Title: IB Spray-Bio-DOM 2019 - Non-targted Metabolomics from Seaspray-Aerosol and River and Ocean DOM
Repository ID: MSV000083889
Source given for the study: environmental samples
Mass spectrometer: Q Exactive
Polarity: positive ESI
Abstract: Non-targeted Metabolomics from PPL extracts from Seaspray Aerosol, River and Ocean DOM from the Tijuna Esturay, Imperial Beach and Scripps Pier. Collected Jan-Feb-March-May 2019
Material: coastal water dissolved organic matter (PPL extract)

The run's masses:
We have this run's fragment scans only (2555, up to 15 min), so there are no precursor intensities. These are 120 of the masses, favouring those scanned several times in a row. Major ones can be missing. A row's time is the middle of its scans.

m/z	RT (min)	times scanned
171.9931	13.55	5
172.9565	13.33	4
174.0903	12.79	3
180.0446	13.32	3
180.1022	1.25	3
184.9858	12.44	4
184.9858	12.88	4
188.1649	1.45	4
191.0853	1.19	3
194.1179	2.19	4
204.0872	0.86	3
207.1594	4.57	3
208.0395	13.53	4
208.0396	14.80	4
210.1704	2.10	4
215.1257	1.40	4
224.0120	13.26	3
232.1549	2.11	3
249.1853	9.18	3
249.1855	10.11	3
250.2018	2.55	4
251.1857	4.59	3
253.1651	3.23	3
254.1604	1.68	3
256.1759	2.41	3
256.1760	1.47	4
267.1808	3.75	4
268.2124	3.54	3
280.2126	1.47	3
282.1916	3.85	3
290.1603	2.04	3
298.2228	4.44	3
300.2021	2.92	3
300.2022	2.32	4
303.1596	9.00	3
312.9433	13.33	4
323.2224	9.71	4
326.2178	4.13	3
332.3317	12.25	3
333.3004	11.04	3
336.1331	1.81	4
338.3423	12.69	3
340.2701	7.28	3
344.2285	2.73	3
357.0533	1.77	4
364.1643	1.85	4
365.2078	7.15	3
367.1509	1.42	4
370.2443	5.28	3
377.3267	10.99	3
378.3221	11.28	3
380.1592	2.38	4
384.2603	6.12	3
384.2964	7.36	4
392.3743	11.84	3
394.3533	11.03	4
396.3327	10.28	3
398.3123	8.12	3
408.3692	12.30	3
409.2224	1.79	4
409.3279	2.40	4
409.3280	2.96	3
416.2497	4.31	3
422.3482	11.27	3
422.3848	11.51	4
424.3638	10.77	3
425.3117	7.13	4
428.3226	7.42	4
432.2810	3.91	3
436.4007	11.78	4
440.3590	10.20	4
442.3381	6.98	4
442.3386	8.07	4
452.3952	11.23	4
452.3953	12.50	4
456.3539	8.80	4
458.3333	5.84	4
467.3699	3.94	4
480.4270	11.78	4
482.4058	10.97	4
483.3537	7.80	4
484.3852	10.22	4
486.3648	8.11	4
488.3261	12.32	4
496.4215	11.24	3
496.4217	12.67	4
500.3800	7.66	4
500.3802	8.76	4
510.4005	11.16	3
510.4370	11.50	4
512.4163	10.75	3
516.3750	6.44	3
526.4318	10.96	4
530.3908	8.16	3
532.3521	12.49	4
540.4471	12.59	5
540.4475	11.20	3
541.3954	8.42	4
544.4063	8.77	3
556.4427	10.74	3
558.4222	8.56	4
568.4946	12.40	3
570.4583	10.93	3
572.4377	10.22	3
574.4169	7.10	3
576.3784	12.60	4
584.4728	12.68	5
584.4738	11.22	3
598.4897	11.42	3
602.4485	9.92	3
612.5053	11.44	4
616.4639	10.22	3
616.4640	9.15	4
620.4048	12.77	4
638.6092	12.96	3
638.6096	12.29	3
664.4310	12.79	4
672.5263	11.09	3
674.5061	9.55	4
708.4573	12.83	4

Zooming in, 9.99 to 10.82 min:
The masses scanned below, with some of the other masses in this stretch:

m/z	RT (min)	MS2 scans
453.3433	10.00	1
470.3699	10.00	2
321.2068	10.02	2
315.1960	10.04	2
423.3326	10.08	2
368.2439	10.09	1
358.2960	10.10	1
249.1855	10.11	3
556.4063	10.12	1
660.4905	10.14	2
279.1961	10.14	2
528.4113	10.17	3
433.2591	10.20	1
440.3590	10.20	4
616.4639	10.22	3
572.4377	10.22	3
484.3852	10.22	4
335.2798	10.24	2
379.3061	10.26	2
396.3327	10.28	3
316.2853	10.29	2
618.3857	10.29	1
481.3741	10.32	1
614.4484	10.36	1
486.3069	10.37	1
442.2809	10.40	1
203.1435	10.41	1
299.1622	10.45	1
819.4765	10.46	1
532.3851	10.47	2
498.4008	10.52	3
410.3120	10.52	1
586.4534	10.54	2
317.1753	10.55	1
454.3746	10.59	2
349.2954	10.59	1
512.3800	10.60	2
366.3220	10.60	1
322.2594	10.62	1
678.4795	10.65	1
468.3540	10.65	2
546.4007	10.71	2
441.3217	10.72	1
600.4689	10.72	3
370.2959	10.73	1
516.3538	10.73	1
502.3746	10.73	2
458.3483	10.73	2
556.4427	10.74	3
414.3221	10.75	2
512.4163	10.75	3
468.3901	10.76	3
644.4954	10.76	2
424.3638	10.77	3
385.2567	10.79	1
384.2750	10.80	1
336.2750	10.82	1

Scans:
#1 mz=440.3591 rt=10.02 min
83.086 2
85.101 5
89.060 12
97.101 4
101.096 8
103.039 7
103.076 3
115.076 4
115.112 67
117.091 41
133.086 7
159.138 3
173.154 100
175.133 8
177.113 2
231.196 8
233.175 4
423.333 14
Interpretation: Ion C22H50NO7+, likely [M+NH4]+ of C22H46O7; structure open. (p = 0.99). Class: Organooxygen compounds.
Fragment ions: 423.333: C22H47O7+ (loss of NH3); 231.196: C13H27O3+; 175.133: C9H19O3+; 173.154: C10H21O2+; 117.091: C6H13O2+; 115.112: C7H15O+; 115.076: C6H11O2+; 103.039: C4H7O3+; 101.096: C6H13O+; 89.060: C4H9O2+; 85.101: C6H13+
Possible structures for C22H46O7 [M+NH4]+ (probability): CCCCOCC(C)OCC(C)OCC(C)OCC(C)OCC(C)OCC(C)O 0.24; CCCCOC(C)COC(C)COC(C)COC(C)COC(C)COC(C)CO 0.07; none of these 0.69

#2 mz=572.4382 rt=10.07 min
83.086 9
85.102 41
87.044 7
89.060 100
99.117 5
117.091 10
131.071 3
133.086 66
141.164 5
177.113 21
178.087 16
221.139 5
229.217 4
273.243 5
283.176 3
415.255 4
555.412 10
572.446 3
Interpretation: Tentatively CCCCCCCCCCOCCOCCOCCOCCOCCOCCOCCOCCOCCO or a related isomer (C28H58O10, [M+NH4]+). (p = 0.56). Class: Organooxygen compounds.
Fragment ions: 555.412: C28H59O10+ (loss of NH3); 415.255: C18H39O10+; 273.243: C16H33O3+; 229.217: C14H29O2+; 221.139: C10H21O5+; 178.087: C10H12NO2+; 177.113: C8H17O4+; 141.164: C10H21+; 117.091: C6H13O2+; 99.117: C7H15+; 89.060: C4H9O2+; 87.044: C4H7O2+; 85.102: C6H13+; 83.086: C6H11+

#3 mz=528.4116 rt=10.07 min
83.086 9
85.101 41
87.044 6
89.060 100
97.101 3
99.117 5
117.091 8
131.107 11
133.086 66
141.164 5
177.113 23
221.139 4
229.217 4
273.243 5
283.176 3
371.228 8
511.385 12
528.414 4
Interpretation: Ion C26H58NO9+, likely [M+NH4]+ of C26H54O9; structure open. (p = 0.99). Class: Organooxygen compounds.
Fragment ions: 528.414: precursor; 511.385: C26H55O9+ (loss of NH3); 371.228: C16H35O9+; 273.243: C16H33O3+; 177.113: C8H17O4+; 141.164: C10H21+; 131.107: C7H15O2+; 117.091: C6H13O2+; 99.117: C7H15+; 89.060: C4H9O2+; 87.044: C4H7O2+; 85.101: C6H13+; 83.086: C6H11+
Possible structures for C26H54O9 [M+NH4]+ (probability): CCCCCCCCCCOCCOCCOCCOCCOCCOCCOCCOCCO 0.46; CC(C)CCCCCCCOCCOCCOCCOCCOCCOCCOCCOCCO 0.05; none of these 0.49

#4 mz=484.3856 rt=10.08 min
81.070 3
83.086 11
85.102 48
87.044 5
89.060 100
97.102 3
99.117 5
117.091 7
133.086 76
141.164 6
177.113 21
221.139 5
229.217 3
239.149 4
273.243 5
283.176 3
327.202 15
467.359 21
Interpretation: Tentatively CCCCCCCCCCOCCOCCOCCOCCOCCOCCOCCO or a related isomer (C24H50O8, [M+NH4]+). (p = 0.65). Class: Organooxygen compounds.
Fragment ions: 467.359: C24H51O8+ (loss of NH3); 327.202: C14H31O8+; 221.139: C10H21O5+; 177.113: C8H17O4+; 141.164: C10H21+; 117.091: C6H13O2+; 99.117: C7H15+; 89.060: C4H9O2+; 87.044: C4H7O2+; 85.102: C6H13+; 83.086: C6H11+

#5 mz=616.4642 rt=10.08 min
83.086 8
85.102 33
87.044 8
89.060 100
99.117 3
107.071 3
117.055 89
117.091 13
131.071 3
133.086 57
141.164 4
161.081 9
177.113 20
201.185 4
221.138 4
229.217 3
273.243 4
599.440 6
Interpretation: Tentatively CCCCCCCCCCOCCOCCOCCOCCOCCOCCOCCOCCOCCOCCO or a related isomer (C30H62O11, [M+NH4]+). (p = 0.57). Class: Organooxygen compounds.
Fragment ions: 177.113: C8H17O4+; 161.081: C7H13O4+; 141.164: C10H21+; 117.091: C6H13O2+; 117.055: C5H9O3+; 89.060: C4H9O2+; 87.044: C4H7O2+; 85.102: C6H13+; 83.086: C6H11+

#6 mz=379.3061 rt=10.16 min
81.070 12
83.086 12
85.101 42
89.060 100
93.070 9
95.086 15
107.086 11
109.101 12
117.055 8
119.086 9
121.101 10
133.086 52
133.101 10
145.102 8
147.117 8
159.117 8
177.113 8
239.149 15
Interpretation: Tentatively 2-[2-[2-[2-(2-decoxyethoxy)ethoxy]ethoxy]ethoxy]ethanol, CCCCCCCCCCOCCOCCOCCOCCOCCO or a related isomer (C20H42O6, [M+H]+). (p = 0.59). Class: Organooxygen compounds.
Fragment ions: 239.149: C10H23O6+; 177.113: C8H17O4+; 159.117: C12H15+; 147.117: C11H15+; 145.102: C11H13+; 121.101: C9H13+; 119.086: C9H11+; 117.055: C5H9O3+; 109.101: C8H13+; 107.086: C8H11+; 95.086: C7H11+; 93.070: C7H9+; 89.060: C4H9O2+; 85.101: C6H13+; 83.086: C6H11+; 81.070: C6H9+

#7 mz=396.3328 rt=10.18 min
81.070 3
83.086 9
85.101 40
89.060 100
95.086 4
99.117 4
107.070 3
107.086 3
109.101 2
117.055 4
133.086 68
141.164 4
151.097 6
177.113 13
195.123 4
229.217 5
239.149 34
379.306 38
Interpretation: Appears at about the same time as scan 6, and the two masses fit one molecule, C20H42O6, as [M+H]+ there and [M+NH4]+ here. Tentatively 2-[2-[2-[2-(2-decoxyethoxy)ethoxy]ethoxy]ethoxy]ethanol, CCCCCCCCCCOCCOCCOCCOCCOCCO or a related isomer (C20H42O6, [M+NH4]+). (p = 0.50). Class: Organooxygen compounds.
Fragment ions: 379.306: C20H43O6+ (loss of NH3); 239.149: C10H23O6+; 177.113: C8H17O4+; 151.097: C6H15O4+; 117.055: C5H9O3+; 89.060: C4H9O2+; 85.101: C6H13+; 83.086: C6H11+

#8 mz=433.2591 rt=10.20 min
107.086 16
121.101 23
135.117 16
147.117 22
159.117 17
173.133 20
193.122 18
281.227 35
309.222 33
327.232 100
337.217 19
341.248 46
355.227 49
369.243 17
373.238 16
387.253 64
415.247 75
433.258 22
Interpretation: Ion C25H37O6+, likely [M+H]+ of C25H36O6; structure open. (p = 0.80).
Fragment ions: 433.258: precursor; 387.253: C24H35O4+ (loss of CH2O2); 373.238: C23H33O4+ (loss of C2H4O2); 369.243: C24H33O3+ (loss of CH2O2 + H2O); 355.227: C23H31O3+ (loss of C2H6O3); 341.248: C23H33O2+ (loss of C2H4O4); 337.217: C23H29O2+; 327.232: C22H31O2+; 309.222: C22H29O+; 281.227: C21H29+; 193.122: C12H17O2+; 173.133: C13H17+; 159.117: C12H15+; 147.117: C11H15+; 135.117: C10H15+; 121.101: C9H13+; 107.086: C8H11+

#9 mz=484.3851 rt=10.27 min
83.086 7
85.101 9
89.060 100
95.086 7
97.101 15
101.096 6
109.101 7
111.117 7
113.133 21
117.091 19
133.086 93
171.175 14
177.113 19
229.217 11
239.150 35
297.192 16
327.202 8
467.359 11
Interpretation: Tentatively CCCCCCCCCCOCCOCCOCCOCCOCCOCCOCCO or a related isomer (C24H50O8, [M+NH4]+). (p = 0.52). Class: Organooxygen compounds.
Fragment ions: 467.359: C24H51O8+ (loss of NH3); 327.202: C14H31O8+; 297.192: C13H29O7+; 239.150: C10H23O6+; 229.217: C14H29O2+; 177.113: C8H17O4+; 171.175: C11H23O+; 117.091: C6H13O2+; 113.133: C8H17+; 111.117: C8H15+; 109.101: C8H13+; 101.096: C6H13O+; 97.101: C7H13+; 95.086: C7H11+; 89.060: C4H9O2+; 85.101: C6H13+; 83.086: C6H11+
Possible structures for C24H50O8 [M+NH4]+ (probability): CCCCCCCCCCOCCOCCOCCOCCOCCOCCOCCO 0.16; CCCCCCCCOCC(C)OCC(C)OCCOCCOCCOCCOCCO (in silico) 0.06; none of these 0.78

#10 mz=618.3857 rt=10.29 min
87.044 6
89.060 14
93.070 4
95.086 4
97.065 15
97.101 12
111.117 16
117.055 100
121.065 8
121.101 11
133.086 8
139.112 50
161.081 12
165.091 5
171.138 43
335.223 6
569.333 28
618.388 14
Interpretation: Ion C31H56NO11+, likely [M+NH4]+ of C31H52O11; structure open. (p = 0.99).
Fragment ions: 618.388: precursor; 569.333: C30H49O10+; 335.223: C20H31O4+; 171.138: C10H19O2+; 165.091: C10H13O2+; 161.081: C7H13O4+; 139.112: C9H15O+; 121.101: C9H13+; 121.065: C8H9O+; 117.055: C5H9O3+; 111.117: C8H15+; 97.101: C7H13+; 97.065: C6H9O+; 95.086: C7H11+; 93.070: C7H9+; 89.060: C4H9O2+; 87.044: C4H7O2+

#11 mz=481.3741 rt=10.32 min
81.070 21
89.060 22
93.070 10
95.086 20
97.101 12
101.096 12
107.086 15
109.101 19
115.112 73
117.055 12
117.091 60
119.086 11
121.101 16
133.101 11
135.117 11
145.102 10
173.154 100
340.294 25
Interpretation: Ion C25H53O8+, likely [M+H]+ of C25H52O8; structure open. (p = 0.93). Class: Organooxygen compounds.
Fragment ions: 173.154: C10H21O2+; 145.102: C11H13+; 135.117: C10H15+; 121.101: C9H13+; 119.086: C9H11+; 117.091: C6H13O2+; 117.055: C5H9O3+; 115.112: C7H15O+; 109.101: C8H13+; 107.086: C8H11+; 101.096: C6H13O+; 97.101: C7H13+; 95.086: C7H11+; 93.070: C7H9+; 89.060: C4H9O2+; 81.070: C6H9+
Possible structures for C25H52O8 [M+H]+ (probability): CCCCOCC(C)OCC(C)OCC(C)OCC(C)OCC(C)OCC(C)OCC(C)O 0.14; none of these 0.86

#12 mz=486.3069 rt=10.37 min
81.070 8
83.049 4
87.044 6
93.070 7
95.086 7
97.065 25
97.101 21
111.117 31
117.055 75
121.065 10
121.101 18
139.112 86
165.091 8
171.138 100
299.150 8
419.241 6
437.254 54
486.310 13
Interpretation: Ion C25H44NO8+, likely [M+NH4]+ of C25H40O8; structure open. (p = 0.98).
Fragment ions: 486.310: precursor; 437.254: C24H37O7+; 299.150: C15H23O6+; 171.138: C10H19O2+; 165.091: C10H13O2+; 139.112: C9H15O+; 121.101: C9H13+; 121.065: C8H9O+; 117.055: C5H9O3+; 111.117: C8H15+; 97.101: C7H13+; 97.065: C6H9O+; 95.086: C7H11+; 93.070: C7H9+; 87.044: C4H7O2+; 83.049: C5H7O+; 81.070: C6H9+

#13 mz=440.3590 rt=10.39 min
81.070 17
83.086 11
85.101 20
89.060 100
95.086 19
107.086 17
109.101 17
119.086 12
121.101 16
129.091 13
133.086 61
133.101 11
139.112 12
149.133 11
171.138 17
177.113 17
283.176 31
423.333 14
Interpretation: Tentatively CCCCCCCCCCOCCOCCOCCOCCOCCOCCO or a related isomer (C22H46O7, [M+NH4]+). (p = 0.51). Class: Organooxygen compounds.
Fragment ions: 423.333: C22H47O7+ (loss of NH3); 283.176: C12H27O7+; 177.113: C8H17O4+; 171.138: C10H19O2+; 149.133: C11H17+; 139.112: C9H15O+; 129.091: C7H13O2+; 121.101: C9H13+; 119.086: C9H11+; 109.101: C8H13+; 107.086: C8H11+; 95.086: C7H11+; 89.060: C4H9O2+; 85.101: C6H13+; 83.086: C6H11+; 81.070: C6H9+
Possible structures for C22H46O7 [M+NH4]+ (probability): CCCCCCCCCCOCCOCCOCCOCCOCCOCCO 0.44; CC(C)CCCCCCCOCCOCCOCCOCCOCCOCCO 0.05; none of these 0.51

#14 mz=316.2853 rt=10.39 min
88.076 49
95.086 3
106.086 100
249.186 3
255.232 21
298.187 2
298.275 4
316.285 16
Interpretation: Likely N,N-bis(2-hydroxyethyl)tetradecanamide, CCCCCCCCCCCCCC(=O)N(CCO)CCO or a close isomer (C18H37NO3, [M+H]+). (p = 0.73). Class: Fatty Acyls.
Fragment ions: 316.285: precursor; 255.232: C16H31O2+ (loss of C2H7NO); 106.086: C4H12NO2+; 88.076: C4H10NO+

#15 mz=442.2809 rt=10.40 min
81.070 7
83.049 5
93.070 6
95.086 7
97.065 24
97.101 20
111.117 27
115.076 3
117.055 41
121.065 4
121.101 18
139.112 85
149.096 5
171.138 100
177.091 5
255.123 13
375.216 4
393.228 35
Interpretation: Ion C23H40NO7+, likely [M+NH4]+ of C23H36O7; structure open. (p = 0.99).
Fragment ions: 393.228: C22H33O6+; 255.123: C13H19O5+; 177.091: C11H13O2+; 171.138: C10H19O2+; 149.096: C10H13O+; 139.112: C9H15O+; 121.101: C9H13+; 117.055: C5H9O3+; 111.117: C8H15+; 97.101: C7H13+; 97.065: C6H9O+; 95.086: C7H11+; 93.070: C7H9+; 83.049: C5H7O+; 81.070: C6H9+

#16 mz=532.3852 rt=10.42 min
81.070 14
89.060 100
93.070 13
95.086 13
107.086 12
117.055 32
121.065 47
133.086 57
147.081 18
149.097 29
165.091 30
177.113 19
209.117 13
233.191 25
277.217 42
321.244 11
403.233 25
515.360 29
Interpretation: Tentatively CC(C)(C)CC(C)(C)c1ccc(OCCOCCOCCOCCOCCOCCOCCO)cc1 or a related isomer (C28H50O8, [M+NH4]+). (p = 0.50). Class: Benzene and substituted derivatives. This scan alone may not settle the call.
Fragment ions: 515.360: C28H51O8+ (loss of NH3); 403.233: C20H35O8+; 277.217: C18H29O2+; 233.191: C16H25O+; 209.117: C12H17O3+; 165.091: C10H13O2+; 149.097: C10H13O+; 147.081: C10H11O+; 121.065: C8H9O+; 117.055: C5H9O3+; 107.086: C8H11+; 95.086: C7H11+; 93.070: C7H9+; 81.070: C6H9+
Possible structures for C28H50O8 [M+NH4]+ (probability): CC(C)(C)CC(C)(C)c1ccc(OCCOCCOCCOCCOCCOCCOCCO)cc1 0.31; none of these 0.69

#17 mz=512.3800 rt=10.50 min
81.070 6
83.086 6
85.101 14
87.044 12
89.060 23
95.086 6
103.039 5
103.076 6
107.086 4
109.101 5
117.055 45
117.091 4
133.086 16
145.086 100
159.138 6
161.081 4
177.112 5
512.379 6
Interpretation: Tentatively CCCCCCCCCCOCCOCCOCCOCCOCCOCCOCC(=O)OC or a related isomer (C25H50O9, [M+NH4]+). (p = 0.69). Class: Carboxylic acids and derivatives. This scan alone may not settle the call.
Fragment ions: 512.379: precursor; 177.112: C8H17O4+; 161.081: C7H13O4+; 159.138: C9H19O2+; 145.086: C7H13O3+; 117.091: C6H13O2+; 117.055: C5H9O3+; 109.101: C8H13+; 103.076: C5H11O2+; 103.039: C4H7O3+; 95.086: C7H11+; 89.060: C4H9O2+; 87.044: C4H7O2+; 85.101: C6H13+; 83.086: C6H11+; 81.070: C6H9+

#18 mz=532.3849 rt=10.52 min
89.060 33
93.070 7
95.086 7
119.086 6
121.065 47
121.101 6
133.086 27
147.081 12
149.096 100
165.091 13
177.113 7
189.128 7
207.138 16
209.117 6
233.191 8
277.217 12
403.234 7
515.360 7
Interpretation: Ion C28H54NO8+, likely [M+NH4]+ of C28H50O8; structure open. (p = 0.98). Class: Benzene and substituted derivatives.
Fragment ions: 515.360: C28H51O8+ (loss of NH3); 403.234: C20H35O8+; 277.217: C18H29O2+; 233.191: C16H25O+; 209.117: C12H17O3+; 207.138: C13H19O2+; 189.128: C13H17O+; 165.091: C10H13O2+; 149.096: C10H13O+; 147.081: C10H11O+; 121.101: C9H13+; 121.065: C8H9O+; 119.086: C9H11+; 95.086: C7H11+; 93.070: C7H9+
Possible structures for C28H50O8 [M+NH4]+ (probability): CC(C)(C)CC(C)(C)c1ccc(OCCOCCOCCOCCOCCOCCOCCO)cc1 0.47; CCCCCCCCc1ccccc1OCCOCCOCCOCCOCCOCCOCCO 0.03; none of these 0.50

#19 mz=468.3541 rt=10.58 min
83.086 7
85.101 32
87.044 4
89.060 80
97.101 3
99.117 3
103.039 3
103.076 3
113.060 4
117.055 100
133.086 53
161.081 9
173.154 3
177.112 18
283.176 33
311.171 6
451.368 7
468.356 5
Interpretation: Ion C23H50NO8+, likely [M+NH4]+ of C23H46O8; structure open. (p = 0.83).
Fragment ions: 468.356: precursor; 311.171: C13H27O8+; 283.176: C12H27O7+; 177.112: C8H17O4+; 161.081: C7H13O4+; 117.055: C5H9O3+; 89.060: C4H9O2+; 85.101: C6H13+; 83.086: C6H11+
Possible structures for C23H46O8 [M+NH4]+ (probability): CCCCCCCCCCOCCOCCOCCOCCOCCOCC(=O)OC 0.16; none of these 0.84

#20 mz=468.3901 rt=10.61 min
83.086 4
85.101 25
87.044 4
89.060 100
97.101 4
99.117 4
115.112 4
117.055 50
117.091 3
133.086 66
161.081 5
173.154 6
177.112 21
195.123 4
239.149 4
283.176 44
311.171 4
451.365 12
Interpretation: Ion C24H54NO7+, likely [M+NH4]+ of C24H50O7; structure open. (p = 0.81). Class: Organooxygen compounds.
Fragment ions: 451.365: C24H51O7+ (loss of NH3); 283.176: C12H27O7+; 173.154: C10H21O2+; 161.081: C7H13O4+; 117.055: C5H9O3+; 115.112: C7H15O+; 85.101: C6H13+; 83.086: C6H11+
Possible structures for C24H50O7 [M+NH4]+ (probability): Hexaethylene glycol monododecyl ether, CCCCCCCCCCCCOCCOCCOCCOCCOCCOCCO 0.38; CCCCCCCCCCC(C)OCCOCCOCCOCCOCCOCCO (in silico) 0.05; none of these 0.57

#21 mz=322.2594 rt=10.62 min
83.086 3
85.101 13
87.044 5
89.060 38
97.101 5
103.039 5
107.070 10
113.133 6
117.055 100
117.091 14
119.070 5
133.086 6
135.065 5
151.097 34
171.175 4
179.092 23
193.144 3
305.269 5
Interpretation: Ion C16H36NO5+, likely [M+NH4]+ of C16H32O5; structure open. (p = 0.99).
Fragment ions: 179.092: C7H15O5+; 151.097: C6H15O4+; 135.065: C5H11O4+; 119.070: C5H11O3+; 117.091: C6H13O2+; 117.055: C5H9O3+; 113.133: C8H17+; 107.070: C4H11O3+; 103.039: C4H7O3+; 97.101: C7H13+; 89.060: C4H9O2+; 87.044: C4H7O2+; 85.101: C6H13+

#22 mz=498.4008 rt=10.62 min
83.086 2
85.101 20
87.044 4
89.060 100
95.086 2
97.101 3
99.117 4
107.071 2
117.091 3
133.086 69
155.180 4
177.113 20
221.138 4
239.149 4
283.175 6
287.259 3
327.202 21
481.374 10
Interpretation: Tentatively CCCCCCCCCCCOCCOCCOCCOCCOCCOCCOCCO or a related isomer (C25H52O8, [M+NH4]+). (p = 0.55). Class: Organooxygen compounds.
Fragment ions: 481.374: C25H53O8+ (loss of NH3); 327.202: C14H31O8+; 283.175: C12H27O7+; 239.149: C10H23O6+; 177.113: C8H17O4+; 89.060: C4H9O2+; 85.101: C6H13+

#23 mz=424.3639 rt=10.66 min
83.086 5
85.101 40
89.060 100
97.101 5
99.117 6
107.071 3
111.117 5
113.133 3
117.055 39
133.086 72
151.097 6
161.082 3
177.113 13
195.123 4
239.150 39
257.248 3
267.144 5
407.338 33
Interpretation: Likely Laureth-5, CCCCCCCCCCCCOCCOCCOCCOCCOCCO or a close isomer (C22H46O6, [M+NH4]+). (p = 0.80). Class: Organooxygen compounds.
Fragment ions: 407.338: C22H47O6+ (loss of NH3); 239.150: C10H23O6+; 195.123: C8H19O5+; 151.097: C6H15O4+; 117.055: C5H9O3+; 111.117: C8H15+; 99.117: C7H15+; 97.101: C7H13+; 85.101: C6H13+; 83.086: C6H11+

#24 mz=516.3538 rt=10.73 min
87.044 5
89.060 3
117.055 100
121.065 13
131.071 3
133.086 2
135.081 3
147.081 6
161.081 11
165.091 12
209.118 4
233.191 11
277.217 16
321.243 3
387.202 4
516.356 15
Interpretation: Ion C27H50NO8+, likely [M+NH4]+ of C27H46O8; structure open. (p = 1.00). Class: Benzene and substituted derivatives.
Fragment ions: 516.356: precursor; 387.202: C19H31O8+; 277.217: C18H29O2+; 233.191: C16H25O+; 209.118: C12H17O3+; 165.091: C10H13O2+; 161.081: C7H13O4+; 147.081: C10H11O+; 121.065: C8H9O+; 117.055: C5H9O3+; 87.044: C4H7O2+
Possible structures for C27H46O8 [M+NH4]+ (probability): COC(=O)COCCOCCOCCOCCOCCOc1ccc(C(C)(C)CC(C)(C)C)cc1 (in silico) 0.23; none of these 0.77

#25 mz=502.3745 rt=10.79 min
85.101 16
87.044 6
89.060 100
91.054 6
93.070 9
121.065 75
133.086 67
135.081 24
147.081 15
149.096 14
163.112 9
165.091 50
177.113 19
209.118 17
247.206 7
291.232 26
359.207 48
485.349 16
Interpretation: Composition C27H52NO7+; not identified further. (p = 1.00). Class: Benzene and substituted derivatives.
Fragment ions: 485.349: C27H49O7+ (loss of NH3); 359.207: C18H31O7+; 247.206: C17H27O+; 209.118: C12H17O3+; 165.091: C10H13O2+; 163.112: C11H15O+; 149.096: C10H13O+; 147.081: C10H11O+; 135.081: C9H11O+; 121.065: C8H9O+; 93.070: C7H9+; 91.054: C7H7+; 87.044: C4H7O2+; 85.101: C6H13+

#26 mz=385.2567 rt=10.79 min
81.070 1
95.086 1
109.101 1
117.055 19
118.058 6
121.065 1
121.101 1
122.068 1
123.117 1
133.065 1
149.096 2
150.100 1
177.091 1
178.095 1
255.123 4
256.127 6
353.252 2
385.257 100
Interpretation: Ion C19H38NaO6+, likely [M+Na]+ of C19H38O6; structure open. This ion alone may not settle the call. (p = 0.93).
Fragment ions: 385.257: precursor; 177.091: C11H13O2+; 149.096: C10H13O+; 133.065: C9H9O+; 121.101: C9H13+; 121.065: C8H9O+; 117.055: C5H9O3+; 109.101: C8H13+; 95.086: C7H11+; 81.070: C6H9+

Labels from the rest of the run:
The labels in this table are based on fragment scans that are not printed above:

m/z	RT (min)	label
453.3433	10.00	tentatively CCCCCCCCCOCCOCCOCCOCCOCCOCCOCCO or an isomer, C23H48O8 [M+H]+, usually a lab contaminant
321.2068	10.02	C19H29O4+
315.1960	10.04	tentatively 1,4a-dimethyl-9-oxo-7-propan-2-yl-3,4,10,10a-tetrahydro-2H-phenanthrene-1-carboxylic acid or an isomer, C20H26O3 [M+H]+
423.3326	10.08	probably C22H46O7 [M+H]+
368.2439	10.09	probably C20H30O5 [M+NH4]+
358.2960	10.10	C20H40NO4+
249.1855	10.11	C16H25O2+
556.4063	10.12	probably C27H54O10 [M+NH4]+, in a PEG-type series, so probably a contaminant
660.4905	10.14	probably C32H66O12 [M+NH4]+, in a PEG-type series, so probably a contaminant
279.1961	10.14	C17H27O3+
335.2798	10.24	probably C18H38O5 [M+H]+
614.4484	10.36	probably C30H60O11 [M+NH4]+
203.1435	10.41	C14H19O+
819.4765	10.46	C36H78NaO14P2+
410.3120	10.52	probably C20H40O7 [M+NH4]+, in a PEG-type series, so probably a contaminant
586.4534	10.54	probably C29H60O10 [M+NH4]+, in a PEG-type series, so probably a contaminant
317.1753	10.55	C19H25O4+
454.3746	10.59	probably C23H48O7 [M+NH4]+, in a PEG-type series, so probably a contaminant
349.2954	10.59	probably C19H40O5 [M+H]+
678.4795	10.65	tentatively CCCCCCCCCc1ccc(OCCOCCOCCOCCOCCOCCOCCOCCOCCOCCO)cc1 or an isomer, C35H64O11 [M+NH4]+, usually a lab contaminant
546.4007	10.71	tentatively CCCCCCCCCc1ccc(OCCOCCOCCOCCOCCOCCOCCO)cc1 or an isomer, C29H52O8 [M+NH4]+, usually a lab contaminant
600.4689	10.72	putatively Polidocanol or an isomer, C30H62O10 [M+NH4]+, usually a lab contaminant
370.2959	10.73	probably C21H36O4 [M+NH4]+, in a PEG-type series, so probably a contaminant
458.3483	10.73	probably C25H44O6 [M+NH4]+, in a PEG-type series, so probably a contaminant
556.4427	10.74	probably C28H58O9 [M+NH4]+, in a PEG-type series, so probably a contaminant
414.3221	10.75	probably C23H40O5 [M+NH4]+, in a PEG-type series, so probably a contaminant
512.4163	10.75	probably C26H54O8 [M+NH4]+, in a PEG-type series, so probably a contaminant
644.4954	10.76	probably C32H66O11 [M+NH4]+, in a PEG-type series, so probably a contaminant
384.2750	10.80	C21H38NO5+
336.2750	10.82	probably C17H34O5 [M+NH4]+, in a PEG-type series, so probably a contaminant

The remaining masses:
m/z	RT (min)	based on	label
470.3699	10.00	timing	probably [M+NH4]+ of the molecule that gives 453.3433 (tentatively CCCCCCCCCOCCOCCOCCOCCOCCOCCOCCO or an isomer), usually a lab contaminant
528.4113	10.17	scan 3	probably C26H54O9 [M+NH4]+, in a PEG-type series, so probably a contaminant
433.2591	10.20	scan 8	probably C25H36O6 [M+H]+
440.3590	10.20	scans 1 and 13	tentatively CCCCCCCCCCOCCOCCOCCOCCOCCOCCO or an isomer, C22H46O7 [M+NH4]+, usually a lab contaminant
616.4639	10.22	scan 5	tentatively CCCCCCCCCCOCCOCCOCCOCCOCCOCCOCCOCCOCCOCCO or an isomer, C30H62O11 [M+NH4]+, usually a lab contaminant
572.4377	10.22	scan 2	tentatively CCCCCCCCCCOCCOCCOCCOCCOCCOCCOCCOCCOCCO or an isomer, C28H58O10 [M+NH4]+, usually a lab contaminant
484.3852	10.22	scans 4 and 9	tentatively CCCCCCCCCCOCCOCCOCCOCCOCCOCCOCCO or an isomer, C24H50O8 [M+NH4]+, usually a lab contaminant
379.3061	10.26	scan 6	tentatively 2-[2-[2-[2-(2-decoxyethoxy)ethoxy]ethoxy]ethoxy]ethanol or an isomer, C20H42O6 [M+H]+, usually a lab contaminant
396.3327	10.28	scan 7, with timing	probably [M+NH4]+ of the molecule that gives 379.3061 (C20H42O6), usually a lab contaminant
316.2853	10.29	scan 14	likely N,N-bis(2-hydroxyethyl)tetradecanamide or an isomer, C18H37NO3 [M+H]+, usually a lab contaminant
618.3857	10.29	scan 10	probably C31H52O11 [M+NH4]+
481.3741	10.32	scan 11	probably C25H52O8 [M+H]+
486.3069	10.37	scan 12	probably C25H40O8 [M+NH4]+
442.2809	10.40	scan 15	probably C23H36O7 [M+NH4]+
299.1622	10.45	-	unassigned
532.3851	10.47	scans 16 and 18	tentatively CC(C)(C)CC(C)(C)c1ccc(OCCOCCOCCOCCOCCOCCOCCO)cc1 or an isomer, C28H50O8 [M+NH4]+, usually a lab contaminant
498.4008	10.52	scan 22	tentatively CCCCCCCCCCCOCCOCCOCCOCCOCCOCCOCCO or an isomer, C25H52O8 [M+NH4]+, usually a lab contaminant
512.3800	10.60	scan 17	tentatively CCCCCCCCCCOCCOCCOCCOCCOCCOCCOCC(=O)OC or an isomer, C25H50O9 [M+NH4]+, usually a lab contaminant
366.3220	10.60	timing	probably [M+NH4]+ of the molecule that gives 349.2954 (C19H40O5)
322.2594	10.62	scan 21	probably C16H32O5 [M+NH4]+, in a PEG-type series, so probably a contaminant
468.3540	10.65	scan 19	probably C23H46O8 [M+NH4]+, in a PEG-type series, so probably a contaminant
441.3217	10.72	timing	probably [M+H]+ of the molecule that gives 458.3483 (C25H44O6), in a PEG-type series, so probably a contaminant
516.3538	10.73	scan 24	probably C27H46O8 [M+NH4]+
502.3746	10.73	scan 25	C27H52NO7+, in a PEG-type series, so probably a contaminant
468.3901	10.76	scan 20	probably C24H50O7 [M+NH4]+, in a PEG-type series, so probably a contaminant
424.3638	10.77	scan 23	likely Laureth-5 or an isomer, C22H46O6 [M+NH4]+, usually a lab contaminant
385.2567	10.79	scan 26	probably C19H38O6 [M+Na]+

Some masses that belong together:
- At 10.00 min, 2 masses probably come from one molecule, tentatively CCCCCCCCCOCCOCCOCCOCCOCCOCCOCCO or an isomer (C23H48O8), usually a lab contaminant: 453.3433 [M+H]+ and 470.3699 [M+NH4]+.
- At 10.26 min, 2 masses probably come from one molecule, tentatively 2-[2-[2-[2-(2-decoxyethoxy)ethoxy]ethoxy]ethoxy]ethanol or an isomer (C20H42O6), usually a lab contaminant: 379.3061 [M+H]+ and 396.3327 [M+NH4]+.
- At 10.59 min, 2 masses probably come from one molecule, C19H40O5: 349.2954 [M+H]+ and 366.3220 [M+NH4]+.
- At 10.73 min, 2 masses probably come from one molecule, C25H44O6, in a PEG-type series, so probably a contaminant: 458.3483 [M+NH4]+ and 441.3217 [M+H]+.